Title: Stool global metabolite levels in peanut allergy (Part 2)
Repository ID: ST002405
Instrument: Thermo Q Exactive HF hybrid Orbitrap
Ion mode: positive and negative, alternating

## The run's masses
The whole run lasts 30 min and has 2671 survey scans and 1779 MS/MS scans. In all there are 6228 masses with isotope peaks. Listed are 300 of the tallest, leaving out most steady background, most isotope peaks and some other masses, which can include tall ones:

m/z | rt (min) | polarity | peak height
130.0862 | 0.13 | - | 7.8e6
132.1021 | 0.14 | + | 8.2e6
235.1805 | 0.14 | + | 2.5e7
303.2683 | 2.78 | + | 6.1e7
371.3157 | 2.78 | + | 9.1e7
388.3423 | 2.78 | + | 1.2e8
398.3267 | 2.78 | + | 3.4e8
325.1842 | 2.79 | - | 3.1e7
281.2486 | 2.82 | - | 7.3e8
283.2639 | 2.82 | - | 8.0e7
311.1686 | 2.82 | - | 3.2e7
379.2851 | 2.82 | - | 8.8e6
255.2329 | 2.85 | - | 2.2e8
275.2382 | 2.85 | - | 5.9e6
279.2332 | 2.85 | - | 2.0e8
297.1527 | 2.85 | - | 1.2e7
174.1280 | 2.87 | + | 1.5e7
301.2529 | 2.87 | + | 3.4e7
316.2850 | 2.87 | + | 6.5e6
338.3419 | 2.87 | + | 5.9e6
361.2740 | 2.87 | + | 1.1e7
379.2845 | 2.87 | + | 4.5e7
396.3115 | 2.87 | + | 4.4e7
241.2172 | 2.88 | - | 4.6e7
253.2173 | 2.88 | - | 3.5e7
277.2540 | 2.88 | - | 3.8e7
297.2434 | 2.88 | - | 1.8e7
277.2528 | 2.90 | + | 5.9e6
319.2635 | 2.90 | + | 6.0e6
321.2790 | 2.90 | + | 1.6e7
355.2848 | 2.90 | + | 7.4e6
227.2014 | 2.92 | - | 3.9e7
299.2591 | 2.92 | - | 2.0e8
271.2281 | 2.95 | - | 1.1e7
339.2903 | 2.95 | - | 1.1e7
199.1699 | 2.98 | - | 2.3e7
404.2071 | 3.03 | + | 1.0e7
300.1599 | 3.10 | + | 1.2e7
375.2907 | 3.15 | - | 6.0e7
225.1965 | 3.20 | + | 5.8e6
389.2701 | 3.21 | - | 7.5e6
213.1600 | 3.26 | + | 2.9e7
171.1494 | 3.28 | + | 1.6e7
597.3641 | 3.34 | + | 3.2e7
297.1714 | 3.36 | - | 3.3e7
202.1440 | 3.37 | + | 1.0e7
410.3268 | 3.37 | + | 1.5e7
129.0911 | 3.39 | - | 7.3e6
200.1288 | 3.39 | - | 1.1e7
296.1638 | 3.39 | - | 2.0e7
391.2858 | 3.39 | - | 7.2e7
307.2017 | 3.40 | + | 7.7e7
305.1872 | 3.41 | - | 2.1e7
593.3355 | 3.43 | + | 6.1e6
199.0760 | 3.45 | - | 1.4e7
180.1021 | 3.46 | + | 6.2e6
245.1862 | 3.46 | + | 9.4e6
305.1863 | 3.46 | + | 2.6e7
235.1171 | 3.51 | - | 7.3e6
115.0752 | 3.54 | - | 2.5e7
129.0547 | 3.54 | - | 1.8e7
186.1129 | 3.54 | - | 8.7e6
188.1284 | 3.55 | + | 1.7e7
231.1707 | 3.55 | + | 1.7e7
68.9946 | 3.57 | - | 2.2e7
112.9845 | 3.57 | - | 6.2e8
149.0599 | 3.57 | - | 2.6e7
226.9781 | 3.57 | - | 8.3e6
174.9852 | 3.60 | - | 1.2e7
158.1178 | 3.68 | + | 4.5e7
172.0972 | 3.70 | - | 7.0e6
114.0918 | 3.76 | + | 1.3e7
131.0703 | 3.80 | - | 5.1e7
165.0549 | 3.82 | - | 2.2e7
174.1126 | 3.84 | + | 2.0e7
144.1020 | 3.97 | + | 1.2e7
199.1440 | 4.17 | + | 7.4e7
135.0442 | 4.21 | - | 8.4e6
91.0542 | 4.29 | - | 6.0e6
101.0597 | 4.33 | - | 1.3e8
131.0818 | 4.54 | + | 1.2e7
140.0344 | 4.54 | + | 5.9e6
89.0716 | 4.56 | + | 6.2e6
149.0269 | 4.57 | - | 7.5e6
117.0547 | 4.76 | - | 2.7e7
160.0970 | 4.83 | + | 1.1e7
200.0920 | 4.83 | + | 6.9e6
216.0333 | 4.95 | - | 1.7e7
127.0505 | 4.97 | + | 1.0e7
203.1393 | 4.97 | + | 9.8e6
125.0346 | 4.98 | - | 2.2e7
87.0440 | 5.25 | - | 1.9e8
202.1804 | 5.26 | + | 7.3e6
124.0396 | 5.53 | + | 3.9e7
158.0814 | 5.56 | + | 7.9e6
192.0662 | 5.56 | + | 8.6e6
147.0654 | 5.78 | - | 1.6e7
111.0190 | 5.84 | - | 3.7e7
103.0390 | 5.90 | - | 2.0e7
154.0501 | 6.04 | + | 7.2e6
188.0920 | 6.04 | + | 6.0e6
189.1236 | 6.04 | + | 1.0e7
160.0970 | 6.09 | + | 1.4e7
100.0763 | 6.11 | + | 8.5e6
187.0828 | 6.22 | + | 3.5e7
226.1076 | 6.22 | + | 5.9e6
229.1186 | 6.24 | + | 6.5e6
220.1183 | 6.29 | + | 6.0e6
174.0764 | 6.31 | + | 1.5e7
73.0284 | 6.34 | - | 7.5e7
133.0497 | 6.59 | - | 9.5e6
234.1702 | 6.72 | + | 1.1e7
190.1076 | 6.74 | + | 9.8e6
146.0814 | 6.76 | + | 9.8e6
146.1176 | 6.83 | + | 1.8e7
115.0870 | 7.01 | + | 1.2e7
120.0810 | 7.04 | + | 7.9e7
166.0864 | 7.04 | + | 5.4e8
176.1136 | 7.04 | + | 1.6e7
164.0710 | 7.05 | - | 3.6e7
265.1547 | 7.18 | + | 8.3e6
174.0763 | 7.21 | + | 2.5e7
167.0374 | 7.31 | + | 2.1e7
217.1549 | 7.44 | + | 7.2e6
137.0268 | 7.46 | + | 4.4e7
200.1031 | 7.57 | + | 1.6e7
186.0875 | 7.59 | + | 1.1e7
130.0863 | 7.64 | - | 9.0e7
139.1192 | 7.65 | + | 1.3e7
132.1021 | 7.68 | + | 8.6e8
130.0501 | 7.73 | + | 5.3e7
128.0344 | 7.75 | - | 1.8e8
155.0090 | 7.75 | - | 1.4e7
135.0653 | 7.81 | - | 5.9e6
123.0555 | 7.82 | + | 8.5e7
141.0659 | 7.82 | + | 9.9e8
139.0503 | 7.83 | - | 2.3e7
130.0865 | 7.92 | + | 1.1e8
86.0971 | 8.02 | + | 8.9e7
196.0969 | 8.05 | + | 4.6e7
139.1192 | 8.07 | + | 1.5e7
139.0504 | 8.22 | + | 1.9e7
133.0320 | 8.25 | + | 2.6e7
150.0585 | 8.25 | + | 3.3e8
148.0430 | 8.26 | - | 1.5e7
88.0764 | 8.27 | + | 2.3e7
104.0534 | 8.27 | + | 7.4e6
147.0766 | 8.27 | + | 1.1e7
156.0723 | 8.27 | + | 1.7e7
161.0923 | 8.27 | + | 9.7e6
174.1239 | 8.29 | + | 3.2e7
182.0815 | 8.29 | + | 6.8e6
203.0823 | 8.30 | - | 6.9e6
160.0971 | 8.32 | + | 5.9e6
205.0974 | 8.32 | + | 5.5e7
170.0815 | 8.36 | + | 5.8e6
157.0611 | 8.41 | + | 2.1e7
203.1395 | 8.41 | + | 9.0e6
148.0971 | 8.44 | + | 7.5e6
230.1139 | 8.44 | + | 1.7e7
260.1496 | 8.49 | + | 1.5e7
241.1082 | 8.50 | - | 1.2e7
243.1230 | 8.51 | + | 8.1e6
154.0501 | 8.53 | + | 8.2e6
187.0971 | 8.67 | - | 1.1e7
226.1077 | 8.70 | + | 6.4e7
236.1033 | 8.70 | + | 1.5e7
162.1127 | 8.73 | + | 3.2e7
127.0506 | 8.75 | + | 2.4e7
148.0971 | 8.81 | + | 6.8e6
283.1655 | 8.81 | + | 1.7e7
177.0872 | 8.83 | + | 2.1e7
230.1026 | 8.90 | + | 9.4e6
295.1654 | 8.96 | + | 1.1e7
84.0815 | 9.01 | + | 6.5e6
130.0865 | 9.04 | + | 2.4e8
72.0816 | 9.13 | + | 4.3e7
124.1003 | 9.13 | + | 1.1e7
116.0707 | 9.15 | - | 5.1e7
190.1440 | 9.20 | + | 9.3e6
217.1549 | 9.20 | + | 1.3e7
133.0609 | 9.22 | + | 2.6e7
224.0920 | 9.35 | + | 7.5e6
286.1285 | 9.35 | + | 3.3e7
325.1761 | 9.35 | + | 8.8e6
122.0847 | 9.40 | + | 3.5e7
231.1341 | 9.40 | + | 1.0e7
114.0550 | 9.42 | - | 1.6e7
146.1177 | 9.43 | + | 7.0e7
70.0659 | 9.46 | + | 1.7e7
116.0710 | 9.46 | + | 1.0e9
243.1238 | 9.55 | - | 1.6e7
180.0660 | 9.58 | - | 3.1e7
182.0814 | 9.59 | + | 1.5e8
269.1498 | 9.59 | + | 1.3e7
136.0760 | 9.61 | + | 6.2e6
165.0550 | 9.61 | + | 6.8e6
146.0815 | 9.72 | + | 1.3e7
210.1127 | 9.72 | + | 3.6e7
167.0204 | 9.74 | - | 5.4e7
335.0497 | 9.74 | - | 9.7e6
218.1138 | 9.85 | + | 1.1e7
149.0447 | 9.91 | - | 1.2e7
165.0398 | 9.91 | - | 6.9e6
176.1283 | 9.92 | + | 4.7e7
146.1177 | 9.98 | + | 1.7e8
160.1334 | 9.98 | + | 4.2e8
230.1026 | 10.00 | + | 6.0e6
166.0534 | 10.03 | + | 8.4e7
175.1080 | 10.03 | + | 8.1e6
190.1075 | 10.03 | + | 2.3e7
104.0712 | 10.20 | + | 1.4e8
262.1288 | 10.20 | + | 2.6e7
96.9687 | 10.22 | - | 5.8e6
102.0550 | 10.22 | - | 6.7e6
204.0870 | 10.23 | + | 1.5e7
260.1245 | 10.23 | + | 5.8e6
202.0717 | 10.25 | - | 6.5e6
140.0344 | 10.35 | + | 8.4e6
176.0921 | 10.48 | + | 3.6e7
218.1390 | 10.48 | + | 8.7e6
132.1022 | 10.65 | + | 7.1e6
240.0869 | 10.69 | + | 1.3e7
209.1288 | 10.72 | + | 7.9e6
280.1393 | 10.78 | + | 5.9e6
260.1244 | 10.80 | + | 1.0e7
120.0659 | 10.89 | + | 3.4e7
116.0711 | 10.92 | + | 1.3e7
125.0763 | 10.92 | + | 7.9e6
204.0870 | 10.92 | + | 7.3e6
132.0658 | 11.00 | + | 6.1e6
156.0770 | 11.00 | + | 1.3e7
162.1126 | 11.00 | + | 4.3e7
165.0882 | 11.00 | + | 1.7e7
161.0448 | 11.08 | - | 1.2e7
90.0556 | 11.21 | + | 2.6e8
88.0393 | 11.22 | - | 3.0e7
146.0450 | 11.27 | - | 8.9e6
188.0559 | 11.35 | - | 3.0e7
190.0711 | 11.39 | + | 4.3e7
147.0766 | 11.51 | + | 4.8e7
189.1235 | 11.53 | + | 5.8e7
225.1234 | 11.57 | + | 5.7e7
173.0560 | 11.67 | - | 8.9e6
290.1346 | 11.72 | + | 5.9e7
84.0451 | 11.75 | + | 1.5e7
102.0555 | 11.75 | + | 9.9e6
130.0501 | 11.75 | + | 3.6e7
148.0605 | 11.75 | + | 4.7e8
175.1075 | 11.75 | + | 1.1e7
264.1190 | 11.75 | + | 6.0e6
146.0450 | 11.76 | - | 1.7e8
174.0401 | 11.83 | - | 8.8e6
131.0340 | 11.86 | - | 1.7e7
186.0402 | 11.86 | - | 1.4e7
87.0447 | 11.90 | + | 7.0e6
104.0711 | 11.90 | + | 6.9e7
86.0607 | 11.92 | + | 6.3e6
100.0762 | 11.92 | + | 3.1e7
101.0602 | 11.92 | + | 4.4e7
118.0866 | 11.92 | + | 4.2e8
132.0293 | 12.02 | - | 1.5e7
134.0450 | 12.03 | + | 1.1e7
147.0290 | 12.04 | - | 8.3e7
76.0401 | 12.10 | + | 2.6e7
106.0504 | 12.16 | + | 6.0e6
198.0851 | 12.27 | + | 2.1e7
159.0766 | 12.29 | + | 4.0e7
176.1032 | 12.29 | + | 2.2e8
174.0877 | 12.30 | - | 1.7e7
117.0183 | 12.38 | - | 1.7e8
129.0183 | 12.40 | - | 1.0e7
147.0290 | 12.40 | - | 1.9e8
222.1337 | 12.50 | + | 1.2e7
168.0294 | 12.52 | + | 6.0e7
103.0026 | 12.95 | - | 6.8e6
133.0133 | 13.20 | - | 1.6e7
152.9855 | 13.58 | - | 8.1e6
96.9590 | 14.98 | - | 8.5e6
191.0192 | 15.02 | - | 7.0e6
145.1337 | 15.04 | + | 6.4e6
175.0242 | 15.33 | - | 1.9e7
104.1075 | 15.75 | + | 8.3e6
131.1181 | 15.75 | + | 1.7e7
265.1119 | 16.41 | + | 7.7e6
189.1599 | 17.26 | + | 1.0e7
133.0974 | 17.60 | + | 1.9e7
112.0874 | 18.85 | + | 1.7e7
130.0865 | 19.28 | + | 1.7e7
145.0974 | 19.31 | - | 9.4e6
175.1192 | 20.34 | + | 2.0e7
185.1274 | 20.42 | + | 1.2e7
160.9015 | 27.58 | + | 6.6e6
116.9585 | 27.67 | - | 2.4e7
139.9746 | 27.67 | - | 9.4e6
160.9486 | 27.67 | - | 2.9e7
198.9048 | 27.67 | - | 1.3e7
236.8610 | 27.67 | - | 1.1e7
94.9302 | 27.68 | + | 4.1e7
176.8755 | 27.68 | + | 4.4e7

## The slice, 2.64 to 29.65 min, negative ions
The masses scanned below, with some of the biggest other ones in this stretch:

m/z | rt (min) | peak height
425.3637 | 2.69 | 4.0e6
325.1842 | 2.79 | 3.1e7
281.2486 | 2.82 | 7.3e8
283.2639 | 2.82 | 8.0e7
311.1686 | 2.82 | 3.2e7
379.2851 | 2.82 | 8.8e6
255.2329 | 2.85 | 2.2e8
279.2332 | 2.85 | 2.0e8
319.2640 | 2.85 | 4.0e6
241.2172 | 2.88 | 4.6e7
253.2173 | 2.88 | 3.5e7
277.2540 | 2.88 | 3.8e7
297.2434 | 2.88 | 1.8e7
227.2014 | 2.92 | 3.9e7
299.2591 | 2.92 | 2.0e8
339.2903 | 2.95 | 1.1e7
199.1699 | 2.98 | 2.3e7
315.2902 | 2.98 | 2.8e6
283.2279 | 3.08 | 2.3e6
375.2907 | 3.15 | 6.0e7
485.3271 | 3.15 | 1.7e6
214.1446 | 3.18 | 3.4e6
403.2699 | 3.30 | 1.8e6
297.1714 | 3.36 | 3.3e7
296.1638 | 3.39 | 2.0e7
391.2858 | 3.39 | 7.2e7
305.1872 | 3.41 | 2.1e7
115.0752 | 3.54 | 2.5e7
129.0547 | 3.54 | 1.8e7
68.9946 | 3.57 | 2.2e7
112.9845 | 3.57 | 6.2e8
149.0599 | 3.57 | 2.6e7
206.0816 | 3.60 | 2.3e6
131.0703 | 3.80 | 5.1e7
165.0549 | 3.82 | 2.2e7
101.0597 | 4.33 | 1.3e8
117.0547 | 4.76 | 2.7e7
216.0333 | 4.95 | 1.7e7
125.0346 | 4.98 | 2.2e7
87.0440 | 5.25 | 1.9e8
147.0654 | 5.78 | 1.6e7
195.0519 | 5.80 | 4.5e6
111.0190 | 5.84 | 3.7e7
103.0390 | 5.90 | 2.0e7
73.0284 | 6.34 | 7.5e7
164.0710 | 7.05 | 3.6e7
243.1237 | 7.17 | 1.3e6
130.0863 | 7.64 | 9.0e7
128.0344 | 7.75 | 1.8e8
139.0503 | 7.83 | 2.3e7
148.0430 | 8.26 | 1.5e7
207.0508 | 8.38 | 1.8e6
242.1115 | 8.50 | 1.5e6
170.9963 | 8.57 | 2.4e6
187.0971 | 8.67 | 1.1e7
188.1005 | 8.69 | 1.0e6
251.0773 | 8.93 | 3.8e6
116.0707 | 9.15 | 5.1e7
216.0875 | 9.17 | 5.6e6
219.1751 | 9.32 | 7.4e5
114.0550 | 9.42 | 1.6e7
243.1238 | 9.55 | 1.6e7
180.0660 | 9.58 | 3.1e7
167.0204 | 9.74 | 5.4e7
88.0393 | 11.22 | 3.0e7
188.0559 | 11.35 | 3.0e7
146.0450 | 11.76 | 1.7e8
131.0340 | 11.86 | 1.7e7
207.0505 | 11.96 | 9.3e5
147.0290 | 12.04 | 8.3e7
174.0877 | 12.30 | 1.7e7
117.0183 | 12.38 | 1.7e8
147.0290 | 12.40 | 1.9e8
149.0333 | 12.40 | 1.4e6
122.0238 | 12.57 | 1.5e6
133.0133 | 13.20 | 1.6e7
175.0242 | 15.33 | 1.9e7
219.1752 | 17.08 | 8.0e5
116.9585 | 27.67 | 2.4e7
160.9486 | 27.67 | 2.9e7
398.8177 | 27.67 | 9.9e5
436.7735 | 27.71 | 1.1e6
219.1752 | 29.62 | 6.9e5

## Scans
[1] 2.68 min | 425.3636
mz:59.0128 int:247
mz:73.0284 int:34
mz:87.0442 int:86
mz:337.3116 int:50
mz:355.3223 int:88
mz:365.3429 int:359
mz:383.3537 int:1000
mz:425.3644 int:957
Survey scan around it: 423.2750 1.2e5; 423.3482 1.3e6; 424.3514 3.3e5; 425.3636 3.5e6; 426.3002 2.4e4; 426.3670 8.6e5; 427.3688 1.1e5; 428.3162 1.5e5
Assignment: Composition C26H49O4-; not identified further. Estimated probability 1.00. Class: Fatty Acyls.
Annotated peaks:
337.3116 C22H41O2- (loss of C4H8O2)
355.3223 C22H43O3- (loss of C4H6O)
365.3429 C24H45O2- (loss of C2H4O2)
383.3537 C24H47O3- (loss of C2H2O)
425.3644 precursor

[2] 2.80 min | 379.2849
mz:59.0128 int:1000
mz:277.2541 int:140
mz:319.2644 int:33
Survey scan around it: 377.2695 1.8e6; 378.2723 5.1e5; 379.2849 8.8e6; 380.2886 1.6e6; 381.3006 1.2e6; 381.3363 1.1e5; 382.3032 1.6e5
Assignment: Best ion formula, uncertain: C23H39O4-.

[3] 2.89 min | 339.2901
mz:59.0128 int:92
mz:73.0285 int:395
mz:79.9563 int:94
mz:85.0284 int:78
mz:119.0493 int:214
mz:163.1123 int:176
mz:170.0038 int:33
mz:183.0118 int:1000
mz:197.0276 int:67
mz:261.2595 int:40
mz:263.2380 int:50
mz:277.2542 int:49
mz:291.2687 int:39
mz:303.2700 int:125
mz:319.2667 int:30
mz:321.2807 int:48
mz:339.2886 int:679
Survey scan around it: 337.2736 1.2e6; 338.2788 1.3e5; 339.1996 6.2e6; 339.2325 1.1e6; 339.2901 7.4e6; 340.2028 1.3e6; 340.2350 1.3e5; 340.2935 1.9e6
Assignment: Best ion formula, uncertain: C21H39O3-.

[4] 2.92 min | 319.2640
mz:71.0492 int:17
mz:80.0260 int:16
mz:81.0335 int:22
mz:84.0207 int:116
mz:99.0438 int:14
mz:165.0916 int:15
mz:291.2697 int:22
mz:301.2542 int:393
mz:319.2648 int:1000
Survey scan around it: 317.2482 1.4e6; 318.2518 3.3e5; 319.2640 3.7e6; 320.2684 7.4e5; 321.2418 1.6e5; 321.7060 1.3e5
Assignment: Composition C21H35O2-; not identified further. Estimated probability 0.96.
Annotated peaks:
291.2697 C20H35O- (loss of CO)
301.2542 C21H33O- (loss of H2O)
319.2648 precursor

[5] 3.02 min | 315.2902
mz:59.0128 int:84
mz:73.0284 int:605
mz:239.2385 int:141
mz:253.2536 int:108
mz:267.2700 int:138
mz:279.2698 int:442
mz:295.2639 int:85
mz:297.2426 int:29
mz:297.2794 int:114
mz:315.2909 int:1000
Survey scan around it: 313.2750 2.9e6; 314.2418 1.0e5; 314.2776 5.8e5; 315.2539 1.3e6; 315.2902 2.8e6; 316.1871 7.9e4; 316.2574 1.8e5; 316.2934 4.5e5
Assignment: Ion C19H39O3-, likely [M-H]- of C19H40O3; structure open. Estimated probability 0.81.
Annotated peaks:
239.2385 C16H31O- (loss of C3H8O2)
253.2536 C17H33O- (loss of C2H6O2)
267.2700 C18H35O- (loss of CH4O2)
279.2698 C19H35O- (loss of 2 H2O)
297.2794 C19H37O2- (loss of H2O)
315.2909 precursor

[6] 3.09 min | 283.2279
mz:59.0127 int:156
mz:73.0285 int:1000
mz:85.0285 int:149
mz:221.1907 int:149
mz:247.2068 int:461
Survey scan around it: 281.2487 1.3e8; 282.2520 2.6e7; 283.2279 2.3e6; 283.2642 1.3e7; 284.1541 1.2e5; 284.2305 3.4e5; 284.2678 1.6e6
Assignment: [M-H]-, C17H32O3, C#CCCCCCCCCCCCC(O)CC(O)CO, Avocadyne [level 2] Chain, branch and double-bond positions are not determined. Class: Lipids and lipid-like molecules > Fatty Acyls.
Annotated peaks:
221.1907 C15H25O- (loss of C2H6O2)
247.2068 C17H27O- (loss of 2 H2O)

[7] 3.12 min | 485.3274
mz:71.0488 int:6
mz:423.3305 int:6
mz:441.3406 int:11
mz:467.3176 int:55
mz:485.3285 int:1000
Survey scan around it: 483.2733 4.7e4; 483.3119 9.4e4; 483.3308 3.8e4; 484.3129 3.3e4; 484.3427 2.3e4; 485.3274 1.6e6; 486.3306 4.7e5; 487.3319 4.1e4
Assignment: Ion C30H45O5-, likely [M-H]- of C30H46O5; structure open. Estimated probability 0.99. Class: Prenol lipids.
Annotated peaks:
441.3406 C29H45O3- (loss of CO2)
467.3176 C30H43O4- (loss of H2O)
485.3285 precursor
Ranked candidates for C30H46O5 [M-H]-:
0.44 2alpha,19alpha-Dihydroxy-3-oxo-urs-12-en-28-oic acid, CC1CCC2(C(=O)O)CCC3(C)C(=CCC4C5(C)CC(O)C(=O)C(C)(C)C5CCC43C)C2C1(C)O
0.08 CC1CCC2(C(=O)O)CCC3(C)C(=CCC4C5(C)CCC(=O)C(C)(C)C5C(O)CC43C)C2C1(C)O
0.05 CC1CCC2(C(=O)O)CCC3(C)C(=CCC4C5(C)C(O)CC(=O)C(C)(C)C5CCC43C)C2C1(C)O
0.04 CC1CCC2(C(=O)O)CCC3(C)C(=CCC4C5(C)CC(C(=O)O)C(C)(C)C5CCC43C)C2C1(C)O
0.39 not listed

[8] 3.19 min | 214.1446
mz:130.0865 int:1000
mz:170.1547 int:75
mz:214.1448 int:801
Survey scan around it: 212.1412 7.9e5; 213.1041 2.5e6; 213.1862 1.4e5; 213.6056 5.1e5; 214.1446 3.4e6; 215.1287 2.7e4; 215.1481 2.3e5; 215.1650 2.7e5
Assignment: Best ion formula, uncertain: C11H20NO3-.

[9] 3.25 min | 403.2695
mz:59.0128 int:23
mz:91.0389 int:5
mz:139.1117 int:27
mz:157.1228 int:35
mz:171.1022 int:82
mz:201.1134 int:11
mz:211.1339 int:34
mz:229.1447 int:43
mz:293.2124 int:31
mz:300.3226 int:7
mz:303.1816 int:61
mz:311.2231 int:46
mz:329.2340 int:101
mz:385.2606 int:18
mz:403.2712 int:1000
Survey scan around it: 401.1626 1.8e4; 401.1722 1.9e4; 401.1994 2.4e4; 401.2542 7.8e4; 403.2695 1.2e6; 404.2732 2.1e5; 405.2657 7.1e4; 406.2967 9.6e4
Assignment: Composition C21H39O7-; not identified further. Estimated probability 1.00. Class: Fatty Acyls.
Annotated peaks:
157.1228 C9H17O2-
171.1022 C9H15O3-
201.1134 C10H17O4-
211.1339 C12H19O3- (loss of C9H20O4)
229.1447 C12H21O4- (loss of C9H18O3)
293.2124 C18H29O3-
303.1816 C15H27O6- (loss of C6H12O)
311.2231 C18H31O4- (loss of C3H8O3)
329.2340 C18H33O5- (loss of C3H6O2)
385.2606 C21H37O6- (loss of H2O)
403.2712 precursor

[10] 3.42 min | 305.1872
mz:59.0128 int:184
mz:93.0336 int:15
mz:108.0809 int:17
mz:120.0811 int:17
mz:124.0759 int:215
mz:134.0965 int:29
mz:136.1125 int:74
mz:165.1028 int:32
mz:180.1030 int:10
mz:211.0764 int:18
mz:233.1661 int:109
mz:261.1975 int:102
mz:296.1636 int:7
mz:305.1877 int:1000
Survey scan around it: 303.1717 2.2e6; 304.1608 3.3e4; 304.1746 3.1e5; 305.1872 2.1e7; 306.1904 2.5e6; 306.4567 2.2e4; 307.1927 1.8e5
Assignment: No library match. Formula: undetermined. Precursor loses CO2 to 261.1975. Fragments with one fitting formula: 136.1125 C9H14N-, 120.0811 C8H10N-.

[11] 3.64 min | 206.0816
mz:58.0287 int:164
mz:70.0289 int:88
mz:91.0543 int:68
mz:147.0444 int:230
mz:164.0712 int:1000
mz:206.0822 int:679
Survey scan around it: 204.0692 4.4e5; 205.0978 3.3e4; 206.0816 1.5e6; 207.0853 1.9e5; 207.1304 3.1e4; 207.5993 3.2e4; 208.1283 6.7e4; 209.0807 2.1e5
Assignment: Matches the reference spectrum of N-acetylphenylalanine. Formula C11H13NO3, ion [M-H]-, structure CC(=O)NC(Cc1ccccc1)C(=O)O. Belongs to Carboxylic acids and derivatives.
Annotated peaks:
147.0444 C9H7O2- (loss of C2H5NO)
164.0712 C9H10NO2- (loss of C2H2O)
206.0822 precursor

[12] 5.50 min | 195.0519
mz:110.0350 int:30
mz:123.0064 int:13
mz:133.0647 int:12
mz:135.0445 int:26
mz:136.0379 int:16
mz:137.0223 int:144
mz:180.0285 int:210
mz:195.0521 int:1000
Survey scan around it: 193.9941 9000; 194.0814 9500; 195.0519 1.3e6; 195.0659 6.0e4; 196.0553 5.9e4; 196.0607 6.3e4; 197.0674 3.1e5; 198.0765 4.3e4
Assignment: 1,7-dimethyluric acid, C7H8N4O3, [M-H]-, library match (level 2). SMILES Cn1c(=O)[nH]c2[nH]c(=O)n(C)c2c1=O. Compound class: Organoheterocyclic compounds / Imidazopyrimidines.
Annotated peaks:
137.0223 C5H3N3O2-•
180.0285 C6H4N4O3-•
195.0521 precursor

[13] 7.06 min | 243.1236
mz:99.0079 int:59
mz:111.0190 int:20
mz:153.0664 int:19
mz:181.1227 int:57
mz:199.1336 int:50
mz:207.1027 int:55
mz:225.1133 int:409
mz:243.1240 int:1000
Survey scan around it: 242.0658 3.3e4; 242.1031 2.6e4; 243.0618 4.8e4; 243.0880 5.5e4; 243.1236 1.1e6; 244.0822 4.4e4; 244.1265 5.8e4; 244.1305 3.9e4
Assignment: Level 2: 4-Oxododecanedioic acid | C12H20O5 | [M-H]- | C(CCCCCCC(=O)O)C(=O)CCC(=O)O. Compound class: Organic acids and derivatives > Keto acids and derivatives.
Annotated peaks:
181.1227 C11H17O2- (loss of CH2O3)
199.1336 C11H19O3- (loss of CO2)
207.1027 C12H15O3- (loss of 2 H2O)
225.1133 C12H17O4- (loss of H2O)
243.1240 precursor

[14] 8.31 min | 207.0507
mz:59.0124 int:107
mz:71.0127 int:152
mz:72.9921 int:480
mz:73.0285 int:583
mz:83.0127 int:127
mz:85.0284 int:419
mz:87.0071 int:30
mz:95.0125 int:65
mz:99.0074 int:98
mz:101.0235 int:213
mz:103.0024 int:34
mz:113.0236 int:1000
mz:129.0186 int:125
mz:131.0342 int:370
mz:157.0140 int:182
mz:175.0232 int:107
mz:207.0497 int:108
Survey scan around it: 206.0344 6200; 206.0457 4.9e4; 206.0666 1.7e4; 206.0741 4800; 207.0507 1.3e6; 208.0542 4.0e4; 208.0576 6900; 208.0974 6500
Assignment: Best ion formula, uncertain: C7H11O7-. The call may need more than this one scan.

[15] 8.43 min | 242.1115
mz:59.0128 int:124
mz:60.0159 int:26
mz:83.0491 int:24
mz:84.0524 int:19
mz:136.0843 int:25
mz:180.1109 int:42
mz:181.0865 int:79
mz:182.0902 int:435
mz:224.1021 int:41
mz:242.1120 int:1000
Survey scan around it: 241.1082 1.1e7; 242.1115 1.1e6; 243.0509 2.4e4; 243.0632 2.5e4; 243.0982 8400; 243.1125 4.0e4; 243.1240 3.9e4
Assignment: Best ion formula, uncertain: C12H17O5-. What was isolated is the M+1 isotope of that ion.

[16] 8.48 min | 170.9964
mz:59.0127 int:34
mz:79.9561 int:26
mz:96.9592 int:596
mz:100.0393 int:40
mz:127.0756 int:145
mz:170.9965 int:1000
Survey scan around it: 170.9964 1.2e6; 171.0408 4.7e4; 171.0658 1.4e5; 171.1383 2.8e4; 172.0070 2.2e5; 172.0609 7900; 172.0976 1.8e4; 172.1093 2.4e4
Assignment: Best ion formula, uncertain: C3H7O6S-. A better scan would help confirm this.

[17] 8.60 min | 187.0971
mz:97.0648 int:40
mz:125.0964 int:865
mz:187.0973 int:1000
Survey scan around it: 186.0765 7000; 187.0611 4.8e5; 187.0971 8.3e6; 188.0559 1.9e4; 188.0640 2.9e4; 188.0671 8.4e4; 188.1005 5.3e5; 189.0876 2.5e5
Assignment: Best ion formula, uncertain: C9H15O4-. The call may need more than this one scan.

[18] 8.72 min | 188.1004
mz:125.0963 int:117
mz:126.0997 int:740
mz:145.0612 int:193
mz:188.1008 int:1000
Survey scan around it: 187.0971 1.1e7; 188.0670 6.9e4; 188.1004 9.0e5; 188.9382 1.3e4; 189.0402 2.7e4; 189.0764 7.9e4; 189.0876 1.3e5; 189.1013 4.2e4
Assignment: Best ion formula, uncertain: C9H15O4-. What was isolated is the M+1 isotope of that ion.

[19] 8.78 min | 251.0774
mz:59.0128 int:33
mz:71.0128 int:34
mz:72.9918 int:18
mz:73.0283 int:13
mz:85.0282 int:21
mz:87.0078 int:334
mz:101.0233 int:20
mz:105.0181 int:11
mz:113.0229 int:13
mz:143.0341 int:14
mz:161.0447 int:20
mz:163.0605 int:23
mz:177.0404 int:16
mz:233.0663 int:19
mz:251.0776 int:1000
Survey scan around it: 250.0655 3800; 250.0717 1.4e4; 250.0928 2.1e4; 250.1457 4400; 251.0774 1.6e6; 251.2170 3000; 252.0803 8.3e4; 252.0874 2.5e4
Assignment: Ion C9H15O8-, likely [M-H]- of C9H16O8; structure open.

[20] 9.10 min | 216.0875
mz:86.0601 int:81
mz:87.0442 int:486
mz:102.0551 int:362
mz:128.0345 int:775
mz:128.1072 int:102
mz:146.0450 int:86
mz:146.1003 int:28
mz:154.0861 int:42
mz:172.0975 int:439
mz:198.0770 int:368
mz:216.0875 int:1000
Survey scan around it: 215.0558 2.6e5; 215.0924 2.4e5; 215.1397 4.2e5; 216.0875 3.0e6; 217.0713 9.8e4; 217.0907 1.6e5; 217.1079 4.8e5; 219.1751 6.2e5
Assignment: Best ion formula, uncertain: C9H14NO5-. A better scan would help confirm this.

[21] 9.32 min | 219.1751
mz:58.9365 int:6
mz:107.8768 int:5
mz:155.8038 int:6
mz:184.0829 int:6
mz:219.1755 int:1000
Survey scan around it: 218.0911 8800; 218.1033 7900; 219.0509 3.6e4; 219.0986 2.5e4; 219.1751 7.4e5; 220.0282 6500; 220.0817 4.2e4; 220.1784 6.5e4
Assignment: Best ion formula, uncertain: C15H23O-.

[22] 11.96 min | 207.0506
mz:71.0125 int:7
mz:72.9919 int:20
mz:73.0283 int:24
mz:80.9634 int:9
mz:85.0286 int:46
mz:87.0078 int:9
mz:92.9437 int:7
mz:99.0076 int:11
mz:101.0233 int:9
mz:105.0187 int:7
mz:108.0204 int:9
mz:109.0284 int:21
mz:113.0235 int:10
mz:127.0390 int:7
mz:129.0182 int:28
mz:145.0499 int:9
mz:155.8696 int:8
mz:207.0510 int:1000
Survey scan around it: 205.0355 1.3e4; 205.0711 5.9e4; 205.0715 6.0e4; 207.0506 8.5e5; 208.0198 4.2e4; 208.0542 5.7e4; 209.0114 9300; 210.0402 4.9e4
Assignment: Composition C7H11O7-; not identified further. This ion alone may not settle the call.

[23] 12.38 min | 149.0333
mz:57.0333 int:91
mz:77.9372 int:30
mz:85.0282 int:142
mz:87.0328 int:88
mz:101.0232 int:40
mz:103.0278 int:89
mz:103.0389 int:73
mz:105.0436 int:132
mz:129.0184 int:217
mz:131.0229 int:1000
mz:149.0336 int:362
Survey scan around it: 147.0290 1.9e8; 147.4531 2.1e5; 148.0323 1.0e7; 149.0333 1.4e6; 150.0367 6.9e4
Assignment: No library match. Formula: undetermined. Precursor loses H2O to 131.0229, CO2 to 105.0436.

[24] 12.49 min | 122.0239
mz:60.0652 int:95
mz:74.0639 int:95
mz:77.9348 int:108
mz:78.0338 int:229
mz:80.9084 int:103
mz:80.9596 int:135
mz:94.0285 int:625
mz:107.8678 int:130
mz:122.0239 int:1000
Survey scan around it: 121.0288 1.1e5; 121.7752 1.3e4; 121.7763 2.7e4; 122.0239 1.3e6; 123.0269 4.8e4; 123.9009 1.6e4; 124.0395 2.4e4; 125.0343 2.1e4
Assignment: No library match. Formula: undetermined. Precursor loses CO to 94.0285, CO2 to 78.0338.

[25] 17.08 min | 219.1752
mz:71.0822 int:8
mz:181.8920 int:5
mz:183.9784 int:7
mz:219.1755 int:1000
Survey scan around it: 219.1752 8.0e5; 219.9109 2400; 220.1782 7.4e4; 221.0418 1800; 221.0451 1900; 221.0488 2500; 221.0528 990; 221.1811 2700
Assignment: Best ion formula, uncertain: C15H23O-.

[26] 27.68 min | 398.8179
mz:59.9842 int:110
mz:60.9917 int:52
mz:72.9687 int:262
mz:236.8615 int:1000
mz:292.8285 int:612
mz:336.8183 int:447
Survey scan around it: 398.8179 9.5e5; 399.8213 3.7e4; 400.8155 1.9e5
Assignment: Likely inorganic or metal-containing ion. Estimated probability 0.80.

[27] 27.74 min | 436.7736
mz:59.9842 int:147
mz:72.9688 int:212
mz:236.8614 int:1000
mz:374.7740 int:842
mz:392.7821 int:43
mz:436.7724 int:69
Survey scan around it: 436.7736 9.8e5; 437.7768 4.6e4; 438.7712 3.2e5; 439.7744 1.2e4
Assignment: Likely inorganic or metal-containing ion. Estimated probability 0.80.

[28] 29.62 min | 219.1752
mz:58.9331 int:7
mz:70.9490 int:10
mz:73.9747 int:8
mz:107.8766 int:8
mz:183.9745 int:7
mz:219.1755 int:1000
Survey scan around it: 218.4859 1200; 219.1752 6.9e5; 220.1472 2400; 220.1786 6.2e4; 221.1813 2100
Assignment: Best ion formula, uncertain: C15H23O-.

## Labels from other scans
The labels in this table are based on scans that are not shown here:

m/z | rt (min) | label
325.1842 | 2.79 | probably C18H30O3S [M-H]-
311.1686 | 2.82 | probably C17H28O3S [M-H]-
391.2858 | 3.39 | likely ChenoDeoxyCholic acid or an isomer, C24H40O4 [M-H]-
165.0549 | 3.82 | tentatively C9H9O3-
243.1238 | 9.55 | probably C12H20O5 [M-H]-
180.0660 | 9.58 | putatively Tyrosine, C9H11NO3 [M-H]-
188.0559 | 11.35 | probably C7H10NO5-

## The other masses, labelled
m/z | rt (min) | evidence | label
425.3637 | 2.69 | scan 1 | C26H49O4-
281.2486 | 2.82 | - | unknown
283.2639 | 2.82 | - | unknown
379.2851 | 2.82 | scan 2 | tentatively C23H39O4-
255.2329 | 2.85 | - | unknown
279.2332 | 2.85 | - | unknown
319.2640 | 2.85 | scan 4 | C21H35O2-
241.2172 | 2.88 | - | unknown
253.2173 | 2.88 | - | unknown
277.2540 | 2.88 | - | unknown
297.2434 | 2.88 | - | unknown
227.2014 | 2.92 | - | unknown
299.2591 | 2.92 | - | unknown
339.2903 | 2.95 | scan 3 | tentatively C21H39O3-
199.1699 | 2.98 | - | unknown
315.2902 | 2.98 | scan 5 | probably C19H40O3 [M-H]-
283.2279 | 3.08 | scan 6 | putatively Avocadyne or an isomer, C17H32O3 [M-H]-
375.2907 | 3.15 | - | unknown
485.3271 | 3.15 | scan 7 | probably C30H46O5 [M-H]-
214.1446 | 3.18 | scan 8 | tentatively C11H20NO3-
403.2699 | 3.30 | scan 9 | C21H39O7-
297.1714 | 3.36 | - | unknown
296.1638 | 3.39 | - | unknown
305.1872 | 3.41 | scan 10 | unknown
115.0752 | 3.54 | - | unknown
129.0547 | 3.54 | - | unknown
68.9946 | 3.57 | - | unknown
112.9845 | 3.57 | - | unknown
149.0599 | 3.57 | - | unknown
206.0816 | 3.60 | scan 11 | putatively N-acetylphenylalanine, C11H13NO3 [M-H]-
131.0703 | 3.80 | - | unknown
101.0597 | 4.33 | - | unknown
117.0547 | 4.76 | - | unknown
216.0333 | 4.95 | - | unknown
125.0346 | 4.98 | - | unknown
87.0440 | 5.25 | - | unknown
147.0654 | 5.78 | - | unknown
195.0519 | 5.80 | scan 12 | putatively 1,7-dimethyluric acid, C7H8N4O3 [M-H]-
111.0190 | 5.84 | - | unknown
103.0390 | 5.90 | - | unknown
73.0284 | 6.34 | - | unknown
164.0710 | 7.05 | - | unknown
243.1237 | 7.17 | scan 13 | putatively 4-Oxododecanedioic acid, C12H20O5 [M-H]-
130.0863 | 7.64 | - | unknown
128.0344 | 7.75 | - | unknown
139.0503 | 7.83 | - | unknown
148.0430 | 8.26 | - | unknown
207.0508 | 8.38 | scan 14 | tentatively C7H11O7-
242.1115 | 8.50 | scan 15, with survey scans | probably an isotope peak of 241.1082
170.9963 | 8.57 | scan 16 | tentatively C3H7O6S-
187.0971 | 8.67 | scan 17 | tentatively C9H15O4-
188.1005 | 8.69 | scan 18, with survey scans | probably an isotope peak of 187.0971
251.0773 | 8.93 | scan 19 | probably C9H16O8 [M-H]-
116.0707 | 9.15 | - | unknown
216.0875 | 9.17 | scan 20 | tentatively C9H14NO5-
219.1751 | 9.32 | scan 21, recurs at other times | tentatively C15H23O- (perhaps background, or a peak's tail)
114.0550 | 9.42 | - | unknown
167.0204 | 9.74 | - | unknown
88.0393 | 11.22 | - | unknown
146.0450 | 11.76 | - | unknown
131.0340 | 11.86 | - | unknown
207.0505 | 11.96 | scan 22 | probably C7H11O7-
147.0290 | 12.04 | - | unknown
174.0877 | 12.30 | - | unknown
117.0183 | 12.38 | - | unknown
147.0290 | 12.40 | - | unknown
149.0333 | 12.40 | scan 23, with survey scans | probably an isotope peak of 147.0290
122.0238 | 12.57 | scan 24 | unknown
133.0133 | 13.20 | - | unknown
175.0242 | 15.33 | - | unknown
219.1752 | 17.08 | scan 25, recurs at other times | tentatively C15H23O- (perhaps background, or a peak's tail)
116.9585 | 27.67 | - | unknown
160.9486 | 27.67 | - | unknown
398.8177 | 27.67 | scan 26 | probably an inorganic or metal-containing ion
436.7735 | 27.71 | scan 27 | probably an inorganic or metal-containing ion
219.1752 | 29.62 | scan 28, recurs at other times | tentatively C15H23O- (perhaps background, or a peak's tail)